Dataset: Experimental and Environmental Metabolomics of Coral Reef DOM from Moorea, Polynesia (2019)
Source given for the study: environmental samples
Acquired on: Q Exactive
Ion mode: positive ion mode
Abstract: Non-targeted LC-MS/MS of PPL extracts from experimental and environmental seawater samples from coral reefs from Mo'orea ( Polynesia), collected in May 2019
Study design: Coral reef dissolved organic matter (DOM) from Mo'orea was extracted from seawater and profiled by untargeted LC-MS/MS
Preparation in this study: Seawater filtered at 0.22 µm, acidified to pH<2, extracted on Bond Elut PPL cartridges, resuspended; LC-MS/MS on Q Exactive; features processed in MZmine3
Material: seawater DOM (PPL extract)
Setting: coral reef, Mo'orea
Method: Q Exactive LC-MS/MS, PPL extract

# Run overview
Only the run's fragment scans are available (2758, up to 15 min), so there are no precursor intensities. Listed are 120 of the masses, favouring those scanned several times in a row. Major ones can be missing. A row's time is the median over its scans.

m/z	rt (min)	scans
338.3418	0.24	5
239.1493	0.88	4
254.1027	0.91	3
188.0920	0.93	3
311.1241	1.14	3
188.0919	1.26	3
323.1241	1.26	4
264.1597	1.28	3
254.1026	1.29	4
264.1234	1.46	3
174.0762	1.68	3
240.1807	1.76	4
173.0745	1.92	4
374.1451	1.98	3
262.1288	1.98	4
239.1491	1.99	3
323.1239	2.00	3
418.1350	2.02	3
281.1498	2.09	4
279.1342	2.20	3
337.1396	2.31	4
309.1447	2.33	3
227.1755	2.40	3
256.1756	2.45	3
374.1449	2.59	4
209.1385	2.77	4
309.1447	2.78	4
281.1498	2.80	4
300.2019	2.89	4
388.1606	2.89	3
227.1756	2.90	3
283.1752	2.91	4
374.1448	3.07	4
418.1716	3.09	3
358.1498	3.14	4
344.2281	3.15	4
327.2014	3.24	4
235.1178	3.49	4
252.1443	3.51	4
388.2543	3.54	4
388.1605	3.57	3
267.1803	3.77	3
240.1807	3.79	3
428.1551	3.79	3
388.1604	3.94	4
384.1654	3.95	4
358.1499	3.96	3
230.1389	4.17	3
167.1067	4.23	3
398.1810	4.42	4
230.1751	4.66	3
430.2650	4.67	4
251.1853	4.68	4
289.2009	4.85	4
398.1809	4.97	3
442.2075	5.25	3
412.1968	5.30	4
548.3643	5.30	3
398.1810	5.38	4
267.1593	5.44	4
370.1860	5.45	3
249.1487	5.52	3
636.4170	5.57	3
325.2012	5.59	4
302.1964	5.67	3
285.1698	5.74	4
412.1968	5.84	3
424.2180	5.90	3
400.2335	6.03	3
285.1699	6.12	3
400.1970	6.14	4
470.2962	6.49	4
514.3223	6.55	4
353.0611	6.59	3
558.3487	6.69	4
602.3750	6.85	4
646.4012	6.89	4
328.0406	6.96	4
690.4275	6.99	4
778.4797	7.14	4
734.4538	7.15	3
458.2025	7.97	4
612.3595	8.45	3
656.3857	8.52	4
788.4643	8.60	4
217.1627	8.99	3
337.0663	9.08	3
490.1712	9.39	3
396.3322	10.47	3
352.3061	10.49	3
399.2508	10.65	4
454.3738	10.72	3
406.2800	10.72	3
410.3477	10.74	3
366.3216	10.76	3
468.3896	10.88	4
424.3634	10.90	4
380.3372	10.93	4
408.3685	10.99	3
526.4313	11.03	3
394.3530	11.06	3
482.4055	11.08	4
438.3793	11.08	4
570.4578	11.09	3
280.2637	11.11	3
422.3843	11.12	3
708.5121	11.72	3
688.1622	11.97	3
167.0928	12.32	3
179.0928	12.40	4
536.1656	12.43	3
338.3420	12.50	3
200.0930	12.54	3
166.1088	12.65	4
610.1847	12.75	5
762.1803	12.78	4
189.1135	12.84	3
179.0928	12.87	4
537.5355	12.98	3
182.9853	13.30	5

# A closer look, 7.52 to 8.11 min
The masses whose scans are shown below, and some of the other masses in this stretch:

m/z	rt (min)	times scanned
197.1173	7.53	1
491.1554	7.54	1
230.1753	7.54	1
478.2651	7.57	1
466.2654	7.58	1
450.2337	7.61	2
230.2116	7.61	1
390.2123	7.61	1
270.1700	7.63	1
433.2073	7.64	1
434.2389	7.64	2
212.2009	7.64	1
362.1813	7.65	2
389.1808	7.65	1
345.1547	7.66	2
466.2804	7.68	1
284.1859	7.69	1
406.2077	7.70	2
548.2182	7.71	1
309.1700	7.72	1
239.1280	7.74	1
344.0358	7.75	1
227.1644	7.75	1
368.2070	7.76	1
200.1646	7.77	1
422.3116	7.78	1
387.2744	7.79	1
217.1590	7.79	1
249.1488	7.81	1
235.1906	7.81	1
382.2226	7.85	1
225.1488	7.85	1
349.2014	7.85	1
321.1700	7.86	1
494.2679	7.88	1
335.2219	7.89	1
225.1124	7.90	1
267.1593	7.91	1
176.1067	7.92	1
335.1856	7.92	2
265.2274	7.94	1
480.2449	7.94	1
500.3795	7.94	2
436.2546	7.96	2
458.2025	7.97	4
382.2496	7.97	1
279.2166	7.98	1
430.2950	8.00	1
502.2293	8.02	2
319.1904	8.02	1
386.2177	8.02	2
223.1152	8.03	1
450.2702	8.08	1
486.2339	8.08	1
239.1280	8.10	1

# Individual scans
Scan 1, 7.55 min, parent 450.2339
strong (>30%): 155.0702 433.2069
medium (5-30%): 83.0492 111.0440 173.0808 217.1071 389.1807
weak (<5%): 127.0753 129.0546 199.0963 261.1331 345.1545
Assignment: Likely 1,4,7,14,17,20-hexaoxacyclohexacosane-8,13,21,26-tetrone, O=C1CCCCC(=O)OCCOCCOC(=O)CCCCC(=O)OCCOCCO1 (C20H32O10, [M+NH4]+). (p = 0.73). Likely class: Carboxylic acids and derivatives.
Chance of each structure for C20H32O10 [M+NH4]+: 1,4,7,14,17,20-hexaoxacyclohexacosane-8,13,21,26-tetrone, O=C1CCCCC(=O)OCCOCCOC(=O)CCCCC(=O)OCCOCCO1 (0.73); other (0.27)
Assigned peaks: 83.0492 C5H7O+; 111.0440 C6H7O2+; 127.0753 C7H11O2+; 155.0702 C8H11O3+; 173.0808 C8H13O4+; 217.1071 C10H17O5+; 389.1807 C18H29O9+ loss of C2H7NO; 433.2069 C20H33O10+ loss of NH3

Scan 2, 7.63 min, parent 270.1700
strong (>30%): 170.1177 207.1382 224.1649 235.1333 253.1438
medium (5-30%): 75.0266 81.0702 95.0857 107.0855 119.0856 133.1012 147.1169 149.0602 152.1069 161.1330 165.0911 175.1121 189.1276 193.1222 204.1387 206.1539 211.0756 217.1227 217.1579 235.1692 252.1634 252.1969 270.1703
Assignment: Ion formula C14H24NO4+; adduct and structure open. (p = 1.00).
Assigned peaks: 81.0702 C6H9+; 95.0857 C7H11+; 107.0855 C8H11+; 119.0856 C9H11+; 133.1012 C10H13+; 147.1169 C11H15+; 152.1069 C9H14NO+; 161.1330 C12H17+; 165.0911 C10H13O2+; 170.1177 C9H16NO2+; 175.1121 C12H15O+; 189.1276 C13H17O+; 193.1222 C12H17O2+ loss of C2H7NO2; 204.1387 C13H18NO+; 206.1539 C13H20NO+ loss of CH2O2 + H2O; 207.1382 C13H19O2+ loss of CH5NO2; 217.1227 C14H17O2+ loss of 2 H2O + NH3; 224.1649 C13H22NO2+ loss of CH2O2; 235.1333 C14H19O3+ loss of H2O + NH3; 253.1438 C14H21O4+ loss of NH3; 270.1703 precursor

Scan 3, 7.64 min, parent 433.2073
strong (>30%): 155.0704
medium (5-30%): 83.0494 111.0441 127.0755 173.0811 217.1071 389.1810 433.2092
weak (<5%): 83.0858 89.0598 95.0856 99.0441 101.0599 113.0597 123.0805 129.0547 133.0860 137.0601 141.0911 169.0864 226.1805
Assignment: Elutes with scan 1, and together they fit one molecule, C20H32O10, as [M+NH4]+ there and [M+H]+ here. The ion is then C20H33O10+.
Assigned peaks: 83.0494 C5H7O+; 89.0598 C4H9O2+; 111.0441 C6H7O2+; 127.0755 C7H11O2+; 129.0547 C6H9O3+; 155.0704 C8H11O3+; 169.0864 C9H13O3+; 173.0811 C8H13O4+; 217.1071 C10H17O5+; 389.1810 C18H29O9+ loss of C2H4O; 433.2092 precursor

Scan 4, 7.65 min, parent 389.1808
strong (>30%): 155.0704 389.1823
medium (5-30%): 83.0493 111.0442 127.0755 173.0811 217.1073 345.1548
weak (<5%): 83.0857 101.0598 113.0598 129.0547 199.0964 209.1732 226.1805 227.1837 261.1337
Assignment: [M+H]+ of C18H28O9; a weak lead is 1,4,7,14,17-pentaoxacyclotricosane-8,13,18,23-tetrone, O=C1CCCCC(=O)OCCOC(=O)CCCCC(=O)OCCOCCO1 or something close to it. (p = 0.51). Likely class: Carboxylic acids and derivatives.
Chance of each structure: 1,4,7,14,17-pentaoxacyclotricosane-8,13,18,23-tetrone, O=C1CCCCC(=O)OCCOC(=O)CCCCC(=O)OCCOCCO1 as [M+H]+ (0.11); O=C(CCCCC(=O)OCCOC(=O)CCCCC(=O)OCCO)OCCO as [M+H-H2O]+ (0.05); O=C(O)CCCCC(=O)OCCOCCOCCOC(=O)CCCCC(=O)O as [M+H-H2O]+ (0.04); other (0.80)
Assigned peaks: 83.0493 C5H7O+; 111.0442 C6H7O2+; 127.0755 C7H11O2+; 129.0547 C6H9O3+; 155.0704 C8H11O3+; 173.0811 C8H13O4+; 217.1073 C10H17O5+; 345.1548 C16H25O8+ loss of C2H4O; 389.1823 precursor

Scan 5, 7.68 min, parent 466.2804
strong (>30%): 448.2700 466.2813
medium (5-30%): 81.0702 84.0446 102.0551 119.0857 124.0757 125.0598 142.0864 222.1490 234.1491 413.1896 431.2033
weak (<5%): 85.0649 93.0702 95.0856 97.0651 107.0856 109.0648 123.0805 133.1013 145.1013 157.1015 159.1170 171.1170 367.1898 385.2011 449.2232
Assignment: Ion formula C25H40NO7+; adduct and structure open. (p = 1.00).
Assigned peaks: 81.0702 C6H9+; 84.0446 C4H6NO+; 93.0702 C7H9+; 102.0551 C4H8NO2+; 107.0856 C8H11+; 119.0857 C9H11+; 124.0757 C7H10NO+; 125.0598 C7H9O2+; 133.1013 C10H13+; 142.0864 C7H12NO2+; 145.1013 C11H13+; 222.1490 C13H20NO2+; 234.1491 C14H20NO2+; 448.2700 C25H38NO6+ loss of H2O; 466.2813 precursor

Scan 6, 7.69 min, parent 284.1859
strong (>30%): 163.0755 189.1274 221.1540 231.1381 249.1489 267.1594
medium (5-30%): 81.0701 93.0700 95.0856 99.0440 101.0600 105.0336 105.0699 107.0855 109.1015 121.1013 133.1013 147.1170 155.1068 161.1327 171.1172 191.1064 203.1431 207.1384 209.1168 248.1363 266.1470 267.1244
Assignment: C15H26NO4+; most likely C15H22O4 as [M+NH4]+. No structure assigned. (p = 0.97).
Assigned peaks: 81.0701 C6H9+; 93.0700 C7H9+; 95.0856 C7H11+; 99.0440 C5H7O2+; 101.0600 C5H9O2+; 105.0336 C7H5O+; 105.0699 C8H9+; 107.0855 C8H11+; 109.1015 C8H13+; 121.1013 C9H13+; 133.1013 C10H13+; 147.1170 C11H15+; 155.1068 C9H15O2+; 161.1327 C12H17+; 171.1172 C13H15+; 189.1274 C13H17O+; 191.1064 C12H15O2+; 203.1431 C14H19O+; 207.1384 C13H19O2+ loss of C2H7NO2; 209.1168 C12H17O3+ loss of C3H9NO; 221.1540 C14H21O2+ loss of CH5NO2; 231.1381 C15H19O2+ loss of 2 H2O + NH3; 249.1489 C15H21O3+ loss of H2O + NH3; 267.1594 C15H23O4+ loss of NH3

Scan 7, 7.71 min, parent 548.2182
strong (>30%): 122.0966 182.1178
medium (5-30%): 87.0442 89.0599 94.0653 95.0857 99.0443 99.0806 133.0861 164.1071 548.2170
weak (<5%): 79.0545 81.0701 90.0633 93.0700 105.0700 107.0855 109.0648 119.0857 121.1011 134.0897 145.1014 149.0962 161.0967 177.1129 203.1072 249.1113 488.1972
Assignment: Tentative formulas, best first: C20H38NO16+, score 0.82. Assuming C20H38NO16+: peaks explained: 488.1972 C18H34NO14+, 182.1178 C10H16NO2+, 164.1071 C10H14NO+, 149.0962 C10H13O+, 133.0861 C6H13O3+, 122.0966 C8H12N+, 105.0700 C8H9+, 99.0806 C6H11O+, 99.0443 C5H7O2+, 95.0857 C7H11+, 94.0653 C6H8N+, 89.0599 C4H9O2+, 87.0442 C4H7O2+, 81.0701 C6H9+. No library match.

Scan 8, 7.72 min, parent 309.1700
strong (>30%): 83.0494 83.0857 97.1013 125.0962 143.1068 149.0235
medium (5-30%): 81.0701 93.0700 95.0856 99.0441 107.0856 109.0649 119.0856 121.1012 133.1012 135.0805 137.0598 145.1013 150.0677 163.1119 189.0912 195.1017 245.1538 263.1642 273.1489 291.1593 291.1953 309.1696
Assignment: Ion formula C17H25O5+; adduct and structure open. (p = 0.99).
Assigned peaks: 81.0701 C6H9+; 83.0494 C5H7O+; 83.0857 C6H11+; 93.0700 C7H9+; 95.0856 C7H11+; 97.1013 C7H13+; 99.0441 C5H7O2+; 107.0856 C8H11+; 109.0649 C7H9O+; 119.0856 C9H11+; 121.1012 C9H13+; 125.0962 C8H13O+; 133.1012 C10H13+; 135.0805 C9H11O+; 137.0598 C8H9O2+; 143.1068 C8H15O2+; 145.1013 C11H13+; 149.0235 C8H5O3+; 150.0677 C9H10O2+•; 163.1119 C11H15O+; 189.0912 C12H13O2+; 195.1017 C11H15O3+; 245.1538 C16H21O2+ loss of CH2O2 + H2O; 263.1642 C16H23O3+ loss of CH2O2; 273.1489 C17H21O3+ loss of 2 H2O; 291.1593 C17H23O4+ loss of H2O; 309.1696 precursor

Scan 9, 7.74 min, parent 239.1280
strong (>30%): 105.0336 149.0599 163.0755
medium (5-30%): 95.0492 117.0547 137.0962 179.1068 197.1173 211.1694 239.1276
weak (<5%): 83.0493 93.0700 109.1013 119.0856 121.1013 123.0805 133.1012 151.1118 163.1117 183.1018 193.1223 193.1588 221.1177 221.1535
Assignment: C13H19O4+; most likely C13H18O4 as [M+H]+. No structure assigned. (p = 0.99). Likely class: Benzene and substituted derivatives.
Assigned peaks: 95.0492 C6H7O+; 105.0336 C7H5O+; 117.0547 C5H9O3+; 137.0962 C9H13O+; 149.0599 C9H9O2+ loss of C4H10O2; 163.0755 C10H11O2+ loss of C3H8O2; 179.1068 C11H15O2+ loss of C2H4O2; 197.1173 C11H17O3+ loss of C2H2O; 239.1276 precursor

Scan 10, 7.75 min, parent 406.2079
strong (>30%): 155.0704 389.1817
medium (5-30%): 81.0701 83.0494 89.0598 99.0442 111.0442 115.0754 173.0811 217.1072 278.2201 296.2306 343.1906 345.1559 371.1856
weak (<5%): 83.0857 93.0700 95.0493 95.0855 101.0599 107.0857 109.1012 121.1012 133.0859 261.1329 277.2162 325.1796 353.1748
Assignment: Elutes with scan 4, and the two masses fit one molecule, C18H28O9, as [M+H]+ there and [M+NH4]+ here. [M+NH4]+ of C18H28O9; best candidate, uncertain: 1,4,7,14,17-pentaoxacyclotricosane-8,13,18,23-tetrone, O=C1CCCCC(=O)OCCOC(=O)CCCCC(=O)OCCOCCO1. (p = 0.59). Likely class: Carboxylic acids and derivatives.
Chance of each structure for C18H28O9 [M+NH4]+: 1,4,7,14,17-pentaoxacyclotricosane-8,13,18,23-tetrone, O=C1CCCCC(=O)OCCOC(=O)CCCCC(=O)OCCOCCO1 (0.59); other (0.41)
Assigned peaks: 81.0701 C6H9+; 83.0494 C5H7O+; 89.0598 C4H9O2+; 95.0855 C7H11+; 99.0442 C5H7O2+; 107.0857 C8H11+; 111.0442 C6H7O2+; 115.0754 C6H11O2+; 121.1012 C9H13+; 133.0859 C6H13O3+; 155.0704 C8H11O3+; 173.0811 C8H13O4+; 217.1072 C10H17O5+; 261.1329 C12H21O6+; 345.1559 C16H25O8+ loss of C2H7NO; 389.1817 C18H29O9+ loss of NH3

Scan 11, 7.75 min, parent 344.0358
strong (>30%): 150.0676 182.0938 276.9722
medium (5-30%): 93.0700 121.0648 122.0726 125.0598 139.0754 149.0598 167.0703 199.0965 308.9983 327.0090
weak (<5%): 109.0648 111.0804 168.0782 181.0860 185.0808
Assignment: Neutral losses: NH3 to 327.0090. Small ions: 125.0598 C7H9O2+, 121.0648 C8H9O+, 93.0700 C7H9+. Tentative formulas, best first: C14H15ClNO5S+, score 0.37. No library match.

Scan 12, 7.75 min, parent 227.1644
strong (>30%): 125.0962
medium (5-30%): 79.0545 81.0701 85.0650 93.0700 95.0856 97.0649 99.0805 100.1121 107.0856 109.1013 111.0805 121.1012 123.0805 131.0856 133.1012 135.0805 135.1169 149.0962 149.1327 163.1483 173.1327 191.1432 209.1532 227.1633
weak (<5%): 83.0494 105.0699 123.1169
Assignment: Ion formula C13H23O3+; adduct and structure open. (p = 1.00).
Assigned peaks: 79.0545 C6H7+; 81.0701 C6H9+; 83.0494 C5H7O+; 85.0650 C5H9O+; 93.0700 C7H9+; 95.0856 C7H11+; 97.0649 C6H9O+; 99.0805 C6H11O+; 105.0699 C8H9+; 107.0856 C8H11+; 109.1013 C8H13+; 111.0805 C7H11O+; 121.1012 C9H13+; 123.0805 C8H11O+; 123.1169 C9H15+; 125.0962 C8H13O+; 131.0856 C10H11+; 133.1012 C10H13+; 135.1169 C10H15+ loss of C3H8O3; 149.0962 C10H13O+; 149.1327 C11H17+ loss of C2H6O3; 163.1483 C12H19+ loss of CH2O2 + H2O; 173.1327 C13H17+ loss of 3 H2O; 191.1432 C13H19O+ loss of 2 H2O; 209.1532 C13H21O2+ loss of H2O; 227.1633 precursor

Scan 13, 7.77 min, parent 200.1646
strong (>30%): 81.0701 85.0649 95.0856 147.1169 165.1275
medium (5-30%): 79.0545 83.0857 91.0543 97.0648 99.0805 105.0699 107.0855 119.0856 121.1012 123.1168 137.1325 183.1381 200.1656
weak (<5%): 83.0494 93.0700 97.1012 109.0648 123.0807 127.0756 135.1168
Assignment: Ion formula C11H22NO2+; adduct and structure open. (p = 0.96).
Assigned peaks: 79.0545 C6H7+; 81.0701 C6H9+; 83.0857 C6H11+; 85.0649 C5H9O+; 91.0543 C7H7+; 93.0700 C7H9+; 95.0856 C7H11+; 97.0648 C6H9O+; 99.0805 C6H11O+; 105.0699 C8H9+; 107.0855 C8H11+; 119.0856 C9H11+; 121.1012 C9H13+; 123.1168 C9H15+ loss of C2H7NO2; 137.1325 C10H17+ loss of CH5NO2; 147.1169 C11H15+ loss of 2 H2O + NH3; 165.1275 C11H17O+ loss of H2O + NH3; 183.1381 C11H19O2+ loss of NH3; 200.1656 precursor

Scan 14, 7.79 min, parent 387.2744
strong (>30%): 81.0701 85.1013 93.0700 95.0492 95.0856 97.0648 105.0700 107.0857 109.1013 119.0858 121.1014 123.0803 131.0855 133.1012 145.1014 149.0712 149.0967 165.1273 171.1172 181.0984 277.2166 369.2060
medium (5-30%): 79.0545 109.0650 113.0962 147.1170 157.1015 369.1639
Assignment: Tentative composition C21H39O6+. Another ion of the same compound would help confirm this. (p = 0.88).
Assigned peaks: 79.0545 C6H7+; 81.0701 C6H9+; 85.1013 C6H13+; 93.0700 C7H9+; 95.0492 C6H7O+; 95.0856 C7H11+; 97.0648 C6H9O+; 105.0700 C8H9+; 107.0857 C8H11+; 109.0650 C7H9O+; 109.1013 C8H13+; 113.0962 C7H13O+; 119.0858 C9H11+; 121.1014 C9H13+; 123.0803 C8H11O+; 131.0855 C10H11+; 133.1012 C10H13+; 145.1014 C11H13+; 147.1170 C11H15+; 149.0967 C10H13O+; 157.1015 C12H13+; 165.1273 C11H17O+; 171.1172 C13H15+; 277.2166 C18H29O2+

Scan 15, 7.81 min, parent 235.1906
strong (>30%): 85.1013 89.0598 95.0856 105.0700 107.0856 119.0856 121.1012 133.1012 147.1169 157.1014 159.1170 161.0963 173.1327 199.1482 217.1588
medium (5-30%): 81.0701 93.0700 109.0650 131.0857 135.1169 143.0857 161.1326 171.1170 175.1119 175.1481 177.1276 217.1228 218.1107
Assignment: C12H27O4+; most likely C12H26O4 as [M+H]+. No structure assigned.

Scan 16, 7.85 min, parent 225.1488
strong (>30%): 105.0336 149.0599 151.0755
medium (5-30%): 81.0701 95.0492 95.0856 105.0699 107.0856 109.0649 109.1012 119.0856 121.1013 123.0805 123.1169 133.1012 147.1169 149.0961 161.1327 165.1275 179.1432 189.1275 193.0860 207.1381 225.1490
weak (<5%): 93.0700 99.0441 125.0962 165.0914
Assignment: C13H21O3+; most likely C13H20O3 as [M+H]+. No structure assigned. (p = 0.96).
Assigned peaks: 81.0701 C6H9+; 93.0700 C7H9+; 95.0492 C6H7O+; 95.0856 C7H11+; 99.0441 C5H7O2+; 105.0336 C7H5O+; 105.0699 C8H9+; 107.0856 C8H11+; 109.0649 C7H9O+; 109.1012 C8H13+; 119.0856 C9H11+; 121.1013 C9H13+; 123.0805 C8H11O+; 123.1169 C9H15+; 125.0962 C8H13O+; 133.1012 C10H13+ loss of C3H8O3; 147.1169 C11H15+ loss of C2H6O3; 149.0961 C10H13O+ loss of C3H8O2; 151.0755 C9H11O2+ loss of C4H10O; 161.1327 C12H17+ loss of CH2O2 + H2O; 165.0914 C10H13O2+ loss of C3H8O; 165.1275 C11H17O+ loss of C2H4O2; 179.1432 C12H19O+ loss of CH2O2; 189.1275 C13H17O+ loss of 2 H2O; 207.1381 C13H19O2+ loss of H2O; 225.1490 precursor

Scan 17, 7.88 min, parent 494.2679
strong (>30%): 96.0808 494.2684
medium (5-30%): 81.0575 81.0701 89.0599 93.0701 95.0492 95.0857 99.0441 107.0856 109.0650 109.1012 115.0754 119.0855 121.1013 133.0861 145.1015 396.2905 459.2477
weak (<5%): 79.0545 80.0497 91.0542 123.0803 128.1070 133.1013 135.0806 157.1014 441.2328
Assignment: Neutral losses: H3PO4 to 396.2905. Small ions: 145.1015 C11H13+, 133.0861 C6H13O3+, 121.1013 C9H13+, 119.0855 C9H11+, 115.0754 C6H11O2+, 109.1012 C8H13+, 109.0650 C7H9O+, 107.0856 C8H11+, 99.0441 C5H7O2+, 96.0808 C6H10N+, 95.0857 C7H11+, 95.0492 C6H7O+, 93.0701 C7H9+, 89.0599 C4H9O2+, 81.0701 C6H9+. Tentative formulas, best first: C26H41NO6P+, score 0.21. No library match.

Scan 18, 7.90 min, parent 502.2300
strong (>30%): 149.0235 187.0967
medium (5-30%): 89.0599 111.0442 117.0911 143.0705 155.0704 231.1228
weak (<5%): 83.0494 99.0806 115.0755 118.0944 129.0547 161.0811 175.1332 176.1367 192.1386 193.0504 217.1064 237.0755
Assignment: C23H36NO11+; most likely C23H32O11 as [M+NH4]+. No structure assigned. (p = 0.88).
Assigned peaks: 89.0599 C4H9O2+; 111.0442 C6H7O2+; 115.0755 C6H11O2+; 117.0911 C6H13O2+; 143.0705 C7H11O3+; 149.0235 C8H5O3+; 155.0704 C8H11O3+; 161.0811 C7H13O4+; 187.0967 C9H15O4+; 231.1228 C11H19O5+

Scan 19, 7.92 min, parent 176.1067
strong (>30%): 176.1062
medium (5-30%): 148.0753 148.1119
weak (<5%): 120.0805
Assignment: C11H14NO+; most likely C11H13NO as [M+H]+. No structure assigned. (p = 0.82).
Assigned peaks: 120.0805 C8H10N+ loss of C3H4O; 148.0753 C9H10NO+ loss of C2H4; 148.1119 C10H14N+ loss of CO; 176.1062 precursor

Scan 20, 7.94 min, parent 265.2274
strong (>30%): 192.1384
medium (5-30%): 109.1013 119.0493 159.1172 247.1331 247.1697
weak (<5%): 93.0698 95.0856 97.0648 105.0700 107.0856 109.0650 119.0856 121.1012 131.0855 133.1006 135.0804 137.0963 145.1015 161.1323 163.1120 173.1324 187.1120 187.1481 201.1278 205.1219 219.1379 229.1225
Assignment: Tentative composition C16H29N2O+. The call may need more than this one scan. (p = 0.59).
Assigned peaks: 107.0856 C8H11+; 109.0650 C7H9O+; 109.1013 C8H13+; 119.0493 C8H7O+; 119.0856 C9H11+; 121.1012 C9H13+; 192.1384 C12H18NO+ loss of C4H11N

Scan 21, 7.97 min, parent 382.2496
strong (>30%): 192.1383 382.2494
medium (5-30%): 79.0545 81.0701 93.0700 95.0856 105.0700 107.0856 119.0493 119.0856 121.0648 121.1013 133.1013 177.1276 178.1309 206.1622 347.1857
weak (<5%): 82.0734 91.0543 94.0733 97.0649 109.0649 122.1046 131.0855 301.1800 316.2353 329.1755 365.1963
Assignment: Small ions: 133.1013 C10H13+, 131.0855 C10H11+, 121.1013 C9H13+, 121.0648 C8H9O+, 119.0856 C9H11+, 109.0649 C7H9O+, 107.0856 C8H11+, 105.0700 C8H9+, 97.0649 C6H9O+, 95.0856 C7H11+, 93.0700 C7H9+, 91.0543 C7H7+, 81.0701 C6H9+, 79.0545 C6H7+. Tentative formulas, best first: C23H32N3O2+, score 0.29. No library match.

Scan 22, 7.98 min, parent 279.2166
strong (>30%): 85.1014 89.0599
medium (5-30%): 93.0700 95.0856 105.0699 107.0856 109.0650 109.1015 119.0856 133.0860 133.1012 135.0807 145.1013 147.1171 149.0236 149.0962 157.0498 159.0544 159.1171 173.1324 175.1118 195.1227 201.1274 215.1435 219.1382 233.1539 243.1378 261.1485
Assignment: Tentative composition C14H31O5+. (p = 0.56).
Assigned peaks: 85.1014 C6H13+; 89.0599 C4H9O2+; 93.0700 C7H9+; 95.0856 C7H11+; 105.0699 C8H9+; 107.0856 C8H11+; 109.0650 C7H9O+; 109.1015 C8H13+; 119.0856 C9H11+; 133.0860 C6H13O3+; 133.1012 C10H13+; 135.0807 C9H11O+; 145.1013 C11H13+; 147.1171 C11H15+; 149.0962 C10H13O+; 195.1227 C8H19O5+ loss of C6H12

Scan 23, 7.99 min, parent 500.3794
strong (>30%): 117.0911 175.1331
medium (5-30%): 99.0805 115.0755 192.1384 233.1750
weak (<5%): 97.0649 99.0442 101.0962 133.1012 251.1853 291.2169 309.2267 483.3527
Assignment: Likely PPG (8), CC(O)COC(C)COC(C)COC(C)COC(C)COC(C)COC(C)COC(C)CO (C24H50O9, [M+NH4]+). (p = 0.76). Likely class: Organooxygen compounds.
Chance of each structure for C24H50O9 [M+NH4]+: PPG (8), CC(O)COC(C)COC(C)COC(C)COC(C)COC(C)COC(C)COC(C)CO (0.76); OCCCOCCCOCCCOCCCOCCCOCCCOCCCOCCCO (0.05); CC(O)COC(C)COC(C)COC(C)COCC(C)OCC(C)OCC(C)OCC(C)O (0.04); other (0.15)
Assigned peaks: 97.0649 C6H9O+; 99.0805 C6H11O+; 101.0962 C6H13O+; 115.0755 C6H11O2+; 117.0911 C6H13O2+; 175.1331 C9H19O3+; 192.1384 C12H18NO+; 233.1750 C12H25O4+; 483.3527 C24H51O9+ loss of NH3

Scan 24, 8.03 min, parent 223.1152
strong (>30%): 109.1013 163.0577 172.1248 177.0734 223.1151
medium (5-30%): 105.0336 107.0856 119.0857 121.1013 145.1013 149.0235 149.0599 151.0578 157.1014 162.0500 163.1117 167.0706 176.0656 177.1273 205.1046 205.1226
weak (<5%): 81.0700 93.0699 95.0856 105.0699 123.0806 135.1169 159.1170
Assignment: C13H19OS+; most likely C13H18OS as [M+H]+. No structure assigned. (p = 0.80).
Assigned peaks: 81.0700 C6H9+; 93.0699 C7H9+; 95.0856 C7H11+; 105.0336 C7H5O+; 105.0699 C8H9+; 107.0856 C8H11+; 109.1013 C8H13+; 119.0857 C9H11+; 121.1013 C9H13+; 123.0806 C8H11O+; 135.1169 C10H15+ loss of C3H4OS; 145.1013 C11H13+ loss of C2H6OS; 151.0578 C9H11S+ loss of C4H8O; 157.1014 C12H13+; 159.1170 C12H15+ loss of CH4OS; 163.0577 C10H11S+ loss of C3H8O; 163.1117 C11H15O+ loss of C2H4S; 172.1248 C13H16+•; 176.0656 C11H12S+•; 177.0734 C11H13S+ loss of C2H6O; 177.1273 C12H17O+ loss of CH2S; 205.1046 C13H17S+ loss of H2O; 223.1151 precursor

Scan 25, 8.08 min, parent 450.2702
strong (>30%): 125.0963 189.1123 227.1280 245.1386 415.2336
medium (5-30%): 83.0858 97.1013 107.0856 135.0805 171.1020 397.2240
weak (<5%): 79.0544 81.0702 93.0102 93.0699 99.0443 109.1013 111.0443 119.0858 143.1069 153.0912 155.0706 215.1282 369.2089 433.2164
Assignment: Tentative composition C21H40NO9+.
Assigned peaks: 83.0858 C6H11+; 97.1013 C7H13+; 107.0856 C8H11+; 125.0963 C8H13O+; 135.0805 C9H11O+; 153.0912 C9H13O2+; 155.0706 C8H11O3+; 171.1020 C9H15O3+; 189.1123 C9H17O4+; 227.1280 C12H19O4+; 245.1386 C12H21O5+; 397.2240 C21H33O7+ loss of 2 H2O + NH3; 415.2336 C21H35O8+ loss of H2O + NH3

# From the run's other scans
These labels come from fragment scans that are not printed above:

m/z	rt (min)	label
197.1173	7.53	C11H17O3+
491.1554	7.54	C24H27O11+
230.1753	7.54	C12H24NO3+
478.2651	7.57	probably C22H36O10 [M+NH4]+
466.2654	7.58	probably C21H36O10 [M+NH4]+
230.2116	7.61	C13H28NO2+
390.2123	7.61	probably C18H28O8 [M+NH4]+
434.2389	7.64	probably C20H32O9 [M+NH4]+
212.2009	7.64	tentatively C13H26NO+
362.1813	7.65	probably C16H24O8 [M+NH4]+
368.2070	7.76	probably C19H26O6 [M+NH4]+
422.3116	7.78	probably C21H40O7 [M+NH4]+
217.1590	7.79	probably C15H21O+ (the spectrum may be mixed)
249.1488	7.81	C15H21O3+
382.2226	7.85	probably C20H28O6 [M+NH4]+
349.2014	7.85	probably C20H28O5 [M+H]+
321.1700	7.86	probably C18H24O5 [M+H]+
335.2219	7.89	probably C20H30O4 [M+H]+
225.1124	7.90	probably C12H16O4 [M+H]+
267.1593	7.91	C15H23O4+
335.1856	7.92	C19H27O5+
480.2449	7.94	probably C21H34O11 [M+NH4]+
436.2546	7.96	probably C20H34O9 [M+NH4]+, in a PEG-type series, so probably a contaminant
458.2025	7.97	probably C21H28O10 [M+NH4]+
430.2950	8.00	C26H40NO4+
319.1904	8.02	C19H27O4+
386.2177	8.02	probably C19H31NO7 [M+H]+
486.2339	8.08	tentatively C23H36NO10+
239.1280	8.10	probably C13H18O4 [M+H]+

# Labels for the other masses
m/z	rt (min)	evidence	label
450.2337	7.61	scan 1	likely 1,4,7,14,17,20-hexaoxacyclohexacosane-8,13,21,26-tetrone, C20H32O10 [M+NH4]+, usually a lab contaminant
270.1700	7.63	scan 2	C14H24NO4+
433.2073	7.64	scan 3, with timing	probably [M+H]+ of the molecule that gives 450.2337 (C20H32O10), usually a lab contaminant
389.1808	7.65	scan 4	tentatively 1,4,7,14,17-pentaoxacyclotricosane-8,13,18,23-tetrone or an isomer, C18H28O9 [M+H]+, usually a lab contaminant
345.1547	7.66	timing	probably [M+H]+ of the molecule that gives 362.1813 (C16H24O8)
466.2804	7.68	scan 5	C25H40NO7+
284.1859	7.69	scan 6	probably C15H22O4 [M+NH4]+
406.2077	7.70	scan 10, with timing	probably [M+NH4]+ of the molecule that gives 389.1808 (C18H28O9), usually a lab contaminant
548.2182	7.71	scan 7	unknown
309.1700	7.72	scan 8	C17H25O5+
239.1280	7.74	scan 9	probably C13H18O4 [M+H]+
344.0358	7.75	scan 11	unknown
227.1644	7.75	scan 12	C13H23O3+
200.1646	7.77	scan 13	C11H22NO2+
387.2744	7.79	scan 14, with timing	probably [M+H-H2O]+ of the molecule that gives 422.3116 (C21H40O7)
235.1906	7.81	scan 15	probably C12H26O4 [M+H]+
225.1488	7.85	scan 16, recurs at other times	probably C13H20O3 [M+H]+ (perhaps background, or a peak's tail)
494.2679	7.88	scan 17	unknown
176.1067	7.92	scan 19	probably C11H13NO [M+H]+
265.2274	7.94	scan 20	tentatively C16H29N2O+
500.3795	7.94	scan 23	likely PPG (8), C24H50O9 [M+NH4]+, usually a lab contaminant
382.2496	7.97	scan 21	unknown
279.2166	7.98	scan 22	tentatively C14H31O5+
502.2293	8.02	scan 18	probably C23H32O11 [M+NH4]+
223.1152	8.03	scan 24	probably C13H18OS [M+H]+
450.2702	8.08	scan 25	tentatively C21H40NO9+

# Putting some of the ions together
- At 7.61 min, 2 masses probably come from one molecule, likely 1,4,7,14,17,20-hexaoxacyclohexacosane-8,13,21,26-tetrone (C20H32O10), usually a lab contaminant: 450.2337 [M+NH4]+ and 433.2073 [M+H]+.
- At 7.65 min, 2 masses probably come from one molecule, C16H24O8: 362.1813 [M+NH4]+ and 345.1547 [M+H]+.
- At 7.65 min, 2 masses probably come from one molecule, tentatively 1,4,7,14,17-pentaoxacyclotricosane-8,13,18,23-tetrone or an isomer (C18H28O9), usually a lab contaminant: 389.1808 [M+H]+ and 406.2077 [M+NH4]+.
- At 7.78 min, 2 masses probably come from one molecule, C21H40O7: 422.3116 [M+NH4]+ and 387.2744 [M+H-H2O]+.